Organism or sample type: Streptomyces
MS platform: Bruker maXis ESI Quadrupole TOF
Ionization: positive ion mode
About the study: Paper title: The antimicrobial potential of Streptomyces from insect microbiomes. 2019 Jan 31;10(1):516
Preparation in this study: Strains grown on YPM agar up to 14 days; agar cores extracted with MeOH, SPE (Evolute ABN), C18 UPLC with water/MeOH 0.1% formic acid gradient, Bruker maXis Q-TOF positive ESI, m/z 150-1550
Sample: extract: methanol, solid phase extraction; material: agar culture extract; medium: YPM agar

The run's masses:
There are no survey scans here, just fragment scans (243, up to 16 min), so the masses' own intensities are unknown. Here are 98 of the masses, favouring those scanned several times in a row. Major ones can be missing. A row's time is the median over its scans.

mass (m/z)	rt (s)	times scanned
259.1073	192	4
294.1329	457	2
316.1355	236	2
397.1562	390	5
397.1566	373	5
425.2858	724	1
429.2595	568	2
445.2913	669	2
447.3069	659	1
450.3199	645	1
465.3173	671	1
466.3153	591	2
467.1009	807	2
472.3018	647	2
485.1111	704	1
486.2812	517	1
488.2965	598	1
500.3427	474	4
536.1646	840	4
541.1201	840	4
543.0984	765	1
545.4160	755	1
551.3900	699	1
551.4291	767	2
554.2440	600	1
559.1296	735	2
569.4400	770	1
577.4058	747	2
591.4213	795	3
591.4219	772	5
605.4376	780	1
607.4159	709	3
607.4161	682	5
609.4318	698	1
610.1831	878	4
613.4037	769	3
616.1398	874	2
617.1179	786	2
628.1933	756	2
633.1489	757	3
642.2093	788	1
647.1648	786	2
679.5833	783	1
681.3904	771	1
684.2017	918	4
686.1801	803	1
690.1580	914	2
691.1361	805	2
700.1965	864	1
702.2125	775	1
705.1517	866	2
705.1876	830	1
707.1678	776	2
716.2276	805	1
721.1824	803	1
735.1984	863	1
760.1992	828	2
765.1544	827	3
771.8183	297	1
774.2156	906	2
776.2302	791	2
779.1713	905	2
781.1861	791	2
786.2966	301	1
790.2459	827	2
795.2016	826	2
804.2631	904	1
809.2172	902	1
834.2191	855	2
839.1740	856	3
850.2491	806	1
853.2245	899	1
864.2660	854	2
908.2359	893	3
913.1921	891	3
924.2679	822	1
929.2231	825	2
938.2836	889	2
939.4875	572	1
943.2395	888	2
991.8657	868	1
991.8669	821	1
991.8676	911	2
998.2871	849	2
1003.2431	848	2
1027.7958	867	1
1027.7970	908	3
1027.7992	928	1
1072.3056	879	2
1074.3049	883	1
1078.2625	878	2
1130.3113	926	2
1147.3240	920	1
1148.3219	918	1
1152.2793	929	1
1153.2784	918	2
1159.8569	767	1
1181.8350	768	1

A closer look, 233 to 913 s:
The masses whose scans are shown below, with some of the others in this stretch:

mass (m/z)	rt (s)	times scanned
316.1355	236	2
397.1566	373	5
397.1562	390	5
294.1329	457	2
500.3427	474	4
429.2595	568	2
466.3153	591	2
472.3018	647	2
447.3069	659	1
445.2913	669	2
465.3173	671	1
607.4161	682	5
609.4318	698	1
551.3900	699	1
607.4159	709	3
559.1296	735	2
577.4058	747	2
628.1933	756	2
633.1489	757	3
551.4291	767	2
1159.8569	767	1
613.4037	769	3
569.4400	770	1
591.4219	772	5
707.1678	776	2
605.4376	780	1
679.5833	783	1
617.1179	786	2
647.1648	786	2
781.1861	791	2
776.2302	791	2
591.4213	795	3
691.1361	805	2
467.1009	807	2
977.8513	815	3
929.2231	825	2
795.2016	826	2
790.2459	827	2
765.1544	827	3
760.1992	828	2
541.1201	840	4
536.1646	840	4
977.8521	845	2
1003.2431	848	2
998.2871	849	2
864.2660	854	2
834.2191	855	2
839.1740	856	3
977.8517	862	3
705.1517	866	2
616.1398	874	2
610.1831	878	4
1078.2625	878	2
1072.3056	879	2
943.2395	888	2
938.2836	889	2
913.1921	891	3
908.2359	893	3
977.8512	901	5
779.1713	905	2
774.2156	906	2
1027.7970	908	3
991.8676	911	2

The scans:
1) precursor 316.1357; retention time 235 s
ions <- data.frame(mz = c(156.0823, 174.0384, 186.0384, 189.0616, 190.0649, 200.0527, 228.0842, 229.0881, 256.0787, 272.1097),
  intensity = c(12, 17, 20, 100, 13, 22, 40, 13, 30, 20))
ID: Formula candidates: C18H22NO2S+, score 0.47; C12H23NNaO7+, score 0.10.

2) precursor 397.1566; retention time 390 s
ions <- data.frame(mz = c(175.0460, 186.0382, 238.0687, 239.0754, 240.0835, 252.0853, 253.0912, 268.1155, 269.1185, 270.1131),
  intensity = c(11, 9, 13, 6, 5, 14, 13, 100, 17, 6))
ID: Mass differences fit C5H7NO3 to 268.1155. Formula candidates: C22H25N2O3S+, score 0.30.

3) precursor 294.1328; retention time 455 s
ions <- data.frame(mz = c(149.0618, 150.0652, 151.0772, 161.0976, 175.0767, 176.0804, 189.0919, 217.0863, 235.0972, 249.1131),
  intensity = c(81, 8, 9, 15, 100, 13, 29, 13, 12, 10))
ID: Composition C15H20NO5+; not identified further. Estimated probability 0.98.
Peak assignments: 149.0618: C9H9O2+; 151.0772: C9H11O2+; 161.0976: C11H13O+; 175.0767: C11H11O2+; 189.0919: C12H13O2+; 217.0863: C13H13O3+ loss of C2H7NO2; 235.0972: C13H15O4+ loss of C2H5NO; 249.1131: C14H17O4+ loss of CH3NO

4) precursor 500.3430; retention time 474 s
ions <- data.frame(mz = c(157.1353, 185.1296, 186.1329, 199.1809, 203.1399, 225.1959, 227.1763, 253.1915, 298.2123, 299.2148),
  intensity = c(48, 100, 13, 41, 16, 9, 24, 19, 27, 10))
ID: Ion C24H46N5O6+, likely [M+H]+ of C24H45N5O6; structure open. Estimated probability 0.99.
Peak assignments: 157.1353: C8H17N2O+; 185.1296: C9H17N2O2+; 199.1809: C11H23N2O+; 203.1399: C9H19N2O3+; 225.1959: C13H25N2O+; 227.1763: C12H23N2O2+; 253.1915: C14H25N2O2+

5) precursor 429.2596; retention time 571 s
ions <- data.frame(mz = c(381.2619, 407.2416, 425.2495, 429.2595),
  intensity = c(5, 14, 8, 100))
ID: Composition C24H38NaO5+; not identified further. This ion alone may not settle the call.

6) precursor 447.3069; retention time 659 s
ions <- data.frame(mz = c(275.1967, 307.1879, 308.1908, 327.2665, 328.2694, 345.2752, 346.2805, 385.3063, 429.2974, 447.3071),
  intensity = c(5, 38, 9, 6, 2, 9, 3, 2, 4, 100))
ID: Mass differences fit H2O to 429.2974. Formula candidates: C22H43N2O7+, score 0.17.

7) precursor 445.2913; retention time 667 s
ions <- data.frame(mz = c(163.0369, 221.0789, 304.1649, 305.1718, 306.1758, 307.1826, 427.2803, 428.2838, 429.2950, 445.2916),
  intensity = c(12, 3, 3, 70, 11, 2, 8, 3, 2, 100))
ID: Best ion formula, uncertain: C25H42NaO5+. Estimated probability 0.59.
Peak assignments: 163.0369: C7H8NaO3+; 221.0789: C10H14NaO4+; 305.1718: C16H26NaO4+; 427.2803: C25H40NaO4+ loss of H2O; 445.2916: C25H42NaO5+ (precursor)

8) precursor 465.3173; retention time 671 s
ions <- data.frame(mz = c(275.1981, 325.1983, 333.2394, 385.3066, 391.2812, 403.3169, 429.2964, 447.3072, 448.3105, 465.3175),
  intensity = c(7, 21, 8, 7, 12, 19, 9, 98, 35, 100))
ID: Mass differences fit H2O to 447.3072. Formula candidates: C22H45N2O8+, score 0.21.

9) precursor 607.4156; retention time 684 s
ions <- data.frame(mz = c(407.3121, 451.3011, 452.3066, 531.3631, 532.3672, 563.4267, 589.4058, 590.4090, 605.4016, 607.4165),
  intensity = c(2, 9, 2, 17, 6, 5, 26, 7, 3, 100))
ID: Mass differences fit H2O to 589.4058, CO2 to 563.4267. Formula candidates: C30H59N2O10+, score 0.19.

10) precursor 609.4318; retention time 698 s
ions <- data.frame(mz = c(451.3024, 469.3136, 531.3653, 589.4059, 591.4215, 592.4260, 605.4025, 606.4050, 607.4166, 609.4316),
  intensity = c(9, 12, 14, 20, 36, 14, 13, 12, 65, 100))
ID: Mass differences fit H2O to 591.4215. Formula candidates: C42H57O3+, score 0.72. Top candidate: [M+H]+ of C42H56O3. Assuming C42H57O3+: assigned ions: 591.4215 C42H55O2+, 531.3653 C39H47O+, 469.3136 C33H41O2+, 451.3024 C33H39O+.

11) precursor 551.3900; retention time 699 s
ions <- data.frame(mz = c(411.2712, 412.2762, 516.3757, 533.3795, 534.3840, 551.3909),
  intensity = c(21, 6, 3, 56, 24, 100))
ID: Mass differences fit H2O to 533.3795. Formula candidates: C39H51O2+, score 0.43; C27H55N2O9+, score 0.16.

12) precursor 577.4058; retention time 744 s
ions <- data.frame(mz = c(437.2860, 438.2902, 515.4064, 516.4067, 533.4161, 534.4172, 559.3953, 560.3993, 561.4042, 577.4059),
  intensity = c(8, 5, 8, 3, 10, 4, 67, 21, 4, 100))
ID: Best ion formula, uncertain: C34H57O7+. This ion alone may not settle the call. Estimated probability 0.69.
Peak assignments: 437.2860: C25H41O6+; 515.4064: C33H55O4+ loss of CH2O3; 533.4161: C33H57O5+ loss of CO2; 559.3953: C34H55O6+ loss of H2O; 577.4059: C34H57O7+ (precursor)

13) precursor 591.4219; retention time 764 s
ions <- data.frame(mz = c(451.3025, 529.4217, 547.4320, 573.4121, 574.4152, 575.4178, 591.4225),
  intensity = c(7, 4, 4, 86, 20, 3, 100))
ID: Ion C33H60NaO7+, likely [M+Na]+ of C33H60O7; structure open. Estimated probability 0.99. Likely class: Prenol lipids.
Ranked candidates for C33H60O7 [M+Na]+: CCCC(C)C=C(C)C(O)C(C)C=CCCC(O)C(C)C(O)C(C)C(O)C(C)C1OC(C(C)C(=O)O)CCC1C, p=48%; CCCCCCCCCCCCC(O)C1CCC(C(O)CCC(O)CCCCCC2CC(CC(C)=O)C(=O)O2)O1, p=11%; CCCC(O)C=C(C)C(C)C(C)C=CCCC(O)C(C)C(O)C(C)C(O)C(C)C1OC(C(C)C(=O)O)CCC1C, p=6%; CCCCC=C(C)C(O)C(C)C=C(C)CCC(O)C(C)C(O)C(C)C(O)C(C)C1OC(C(C)C(=O)O)CCC1C, p=4%; CCCCCCCCCCCCC(O)C1CCC(C(O)CCC(O)CCCCCC(O)CC2=CC(C)OC2=O)O1, p=3%; not listed, p=28%
Peak assignments: 529.4217: C32H58NaO4+ loss of CH2O3; 547.4320: C32H60NaO5+ loss of CO2; 573.4121: C33H58NaO6+ loss of H2O; 591.4225: C33H60NaO7+ (precursor)

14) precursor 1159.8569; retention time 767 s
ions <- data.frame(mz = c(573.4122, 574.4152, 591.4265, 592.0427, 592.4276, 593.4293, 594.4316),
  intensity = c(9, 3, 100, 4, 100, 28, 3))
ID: Comes out with scan 13, and the two masses fit one molecule, C33H60O7, as [M+Na]+ there and [2M+Na]+ here. The ion is then C66H120NaO14+.

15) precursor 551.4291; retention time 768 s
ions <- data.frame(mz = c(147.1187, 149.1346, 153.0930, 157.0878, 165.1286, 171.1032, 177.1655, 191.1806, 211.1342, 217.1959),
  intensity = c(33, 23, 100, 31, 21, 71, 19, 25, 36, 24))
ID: Composition C33H59O6+; not identified further. Estimated probability 0.93.
Peak assignments: 147.1187: C11H15+; 149.1346: C11H17+; 153.0930: C9H13O2+; 157.0878: C8H13O3+; 165.1286: C11H17O+; 171.1032: C9H15O3+; 177.1655: C13H21+; 191.1806: C14H23+; 211.1342: C12H19O3+; 217.1959: C16H25+

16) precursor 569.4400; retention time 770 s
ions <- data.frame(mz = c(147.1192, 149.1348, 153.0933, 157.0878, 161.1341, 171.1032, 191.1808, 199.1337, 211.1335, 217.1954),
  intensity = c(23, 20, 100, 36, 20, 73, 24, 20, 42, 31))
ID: Comes out with scan 13, and the two masses fit one molecule, C33H60O7, as [M+Na]+ there and [M+H]+ here. Without that clue: Formula candidates: C33H61O7+, score 0.62. Top candidate: [M+H]+ of C33H60O7. Assuming C33H61O7+: assigned product ions: 217.1954 C16H25+, 211.1335 C12H19O3+, 199.1337 C11H19O3+, 191.1808 C14H23+, 171.1032 C9H15O3+, 161.1341 C12H17+, 157.0878 C8H13O3+, 153.0933 C9H13O2+, 149.1348 C11H17+, 147.1192 C11H15+.

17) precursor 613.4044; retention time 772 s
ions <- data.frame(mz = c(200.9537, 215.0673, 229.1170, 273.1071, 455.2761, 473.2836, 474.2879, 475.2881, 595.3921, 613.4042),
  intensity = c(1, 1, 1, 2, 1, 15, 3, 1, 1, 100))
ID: Appears at about the same time as scan 13, and together they fit one molecule, C33H60O7, as [M+Na]+ there and [M+2Na-H]+ here. Going by this scan only: Formula candidates: C32H57N2O9+, score 0.59; C30H58N2NaO9+, score 0.09. Top candidate: [M+H]+ of C32H56N2O9. Assuming C32H57N2O9+: peaks explained: 595.3921 C32H55N2O8+, 473.2836 C23H41N2O8+, 455.2761 C23H39N2O7+, 273.1071 C11H17N2O6+, 229.1170 C10H17N2O4+, 215.0673 C8H11N2O5+.

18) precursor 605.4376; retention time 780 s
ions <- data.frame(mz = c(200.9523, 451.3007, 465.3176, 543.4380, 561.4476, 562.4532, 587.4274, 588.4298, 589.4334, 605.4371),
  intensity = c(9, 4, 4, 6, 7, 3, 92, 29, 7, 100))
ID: Mass differences fit H2O to 587.4274. Formula candidates: C31H61N2O9+, score 0.44.

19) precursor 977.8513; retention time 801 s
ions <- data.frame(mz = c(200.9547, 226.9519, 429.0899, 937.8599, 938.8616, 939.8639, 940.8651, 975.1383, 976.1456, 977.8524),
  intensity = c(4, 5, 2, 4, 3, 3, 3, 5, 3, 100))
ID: Reads as siloxane background ion. This scan alone may not settle the call. Estimated probability 0.93.

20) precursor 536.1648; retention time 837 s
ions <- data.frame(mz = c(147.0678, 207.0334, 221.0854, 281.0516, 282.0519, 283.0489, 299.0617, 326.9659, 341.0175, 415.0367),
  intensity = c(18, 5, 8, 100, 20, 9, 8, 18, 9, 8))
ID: Reads as siloxane background ion. Estimated probability 0.95.

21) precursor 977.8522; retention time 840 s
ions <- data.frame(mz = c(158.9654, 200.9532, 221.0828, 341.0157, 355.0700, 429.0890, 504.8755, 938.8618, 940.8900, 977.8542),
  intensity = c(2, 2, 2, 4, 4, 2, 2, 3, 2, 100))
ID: Reads as siloxane background ion. This scan alone may not settle the call. Estimated probability 0.93.

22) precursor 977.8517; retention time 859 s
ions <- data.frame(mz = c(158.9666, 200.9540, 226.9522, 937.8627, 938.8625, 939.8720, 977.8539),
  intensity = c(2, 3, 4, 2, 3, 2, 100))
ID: Reads as siloxane background ion. This scan alone may not settle the call. Estimated probability 0.93.

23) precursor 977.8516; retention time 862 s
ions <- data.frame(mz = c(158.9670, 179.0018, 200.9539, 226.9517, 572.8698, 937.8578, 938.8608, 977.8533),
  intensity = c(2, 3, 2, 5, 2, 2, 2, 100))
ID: Reads as siloxane background ion. This scan alone may not settle the call. Estimated probability 0.93.

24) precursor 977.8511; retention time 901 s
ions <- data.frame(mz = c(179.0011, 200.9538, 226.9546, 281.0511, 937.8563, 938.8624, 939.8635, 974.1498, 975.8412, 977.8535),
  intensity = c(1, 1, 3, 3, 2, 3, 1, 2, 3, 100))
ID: Reads as siloxane background ion. This scan alone may not settle the call. Estimated probability 0.93.

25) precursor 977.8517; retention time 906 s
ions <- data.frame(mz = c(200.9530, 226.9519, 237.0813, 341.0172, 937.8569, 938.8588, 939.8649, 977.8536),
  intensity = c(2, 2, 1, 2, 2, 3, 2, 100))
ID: Reads as siloxane background ion. This scan alone may not settle the call. Estimated probability 0.93.

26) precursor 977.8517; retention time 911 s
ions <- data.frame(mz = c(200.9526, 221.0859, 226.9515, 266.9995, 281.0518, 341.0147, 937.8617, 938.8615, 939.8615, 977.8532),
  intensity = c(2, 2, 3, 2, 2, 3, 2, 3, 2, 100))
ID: Reads as siloxane background ion. This scan alone may not settle the call. Estimated probability 0.93.

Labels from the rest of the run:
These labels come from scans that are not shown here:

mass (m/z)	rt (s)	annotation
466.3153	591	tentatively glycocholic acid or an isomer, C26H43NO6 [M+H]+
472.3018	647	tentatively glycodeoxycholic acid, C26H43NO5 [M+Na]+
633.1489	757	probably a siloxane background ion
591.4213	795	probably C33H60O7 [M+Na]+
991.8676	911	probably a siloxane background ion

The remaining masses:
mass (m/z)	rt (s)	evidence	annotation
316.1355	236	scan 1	unassigned
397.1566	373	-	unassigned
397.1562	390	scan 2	unassigned
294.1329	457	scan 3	C15H20NO5+
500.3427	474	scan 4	probably C24H45N5O6 [M+H]+
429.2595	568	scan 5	probably C24H38NaO5+
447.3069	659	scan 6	unassigned
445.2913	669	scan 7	tentatively C25H42NaO5+
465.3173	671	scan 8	unassigned
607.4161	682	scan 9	unassigned
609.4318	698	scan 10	unassigned
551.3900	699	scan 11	unassigned
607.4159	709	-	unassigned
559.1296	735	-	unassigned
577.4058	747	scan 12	tentatively C34H57O7+
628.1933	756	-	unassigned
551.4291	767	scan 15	C33H59O6+
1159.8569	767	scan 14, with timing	probably [2M+Na]+ of the molecule that gives 591.4219 (C33H60O7)
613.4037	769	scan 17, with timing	probably [M+2Na-H]+ of the molecule that gives 591.4219 (C33H60O7)
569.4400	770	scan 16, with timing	probably [M+H]+ of the molecule that gives 591.4219 (C33H60O7)
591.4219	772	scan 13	probably C33H60O7 [M+Na]+
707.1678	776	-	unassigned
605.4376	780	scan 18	unassigned
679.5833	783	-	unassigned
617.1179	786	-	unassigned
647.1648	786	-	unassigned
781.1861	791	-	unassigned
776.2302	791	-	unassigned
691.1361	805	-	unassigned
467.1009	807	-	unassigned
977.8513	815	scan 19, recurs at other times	probably a siloxane background ion (perhaps background, or a peak's tail)
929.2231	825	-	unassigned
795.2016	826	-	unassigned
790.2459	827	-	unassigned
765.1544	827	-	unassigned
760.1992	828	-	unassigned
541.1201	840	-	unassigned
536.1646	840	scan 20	probably a siloxane background ion
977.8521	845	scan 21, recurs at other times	probably a siloxane background ion (perhaps background, or a peak's tail)
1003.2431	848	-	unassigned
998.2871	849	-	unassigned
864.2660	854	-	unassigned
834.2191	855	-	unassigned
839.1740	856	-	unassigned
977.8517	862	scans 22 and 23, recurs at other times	probably a siloxane background ion (perhaps background, or a peak's tail)
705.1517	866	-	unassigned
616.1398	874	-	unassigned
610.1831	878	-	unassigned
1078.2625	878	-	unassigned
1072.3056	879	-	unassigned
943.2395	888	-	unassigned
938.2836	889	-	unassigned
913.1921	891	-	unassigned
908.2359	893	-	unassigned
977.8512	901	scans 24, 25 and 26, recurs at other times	probably a siloxane background ion (perhaps background, or a peak's tail)
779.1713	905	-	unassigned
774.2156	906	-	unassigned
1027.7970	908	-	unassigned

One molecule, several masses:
- At 772 s, 4 masses probably come from one molecule, C33H60O7: 591.4219 [M+Na]+, 569.4400 [M+H]+, 613.4037 [M+2Na-H]+ and 1159.8569 [2M+Na]+.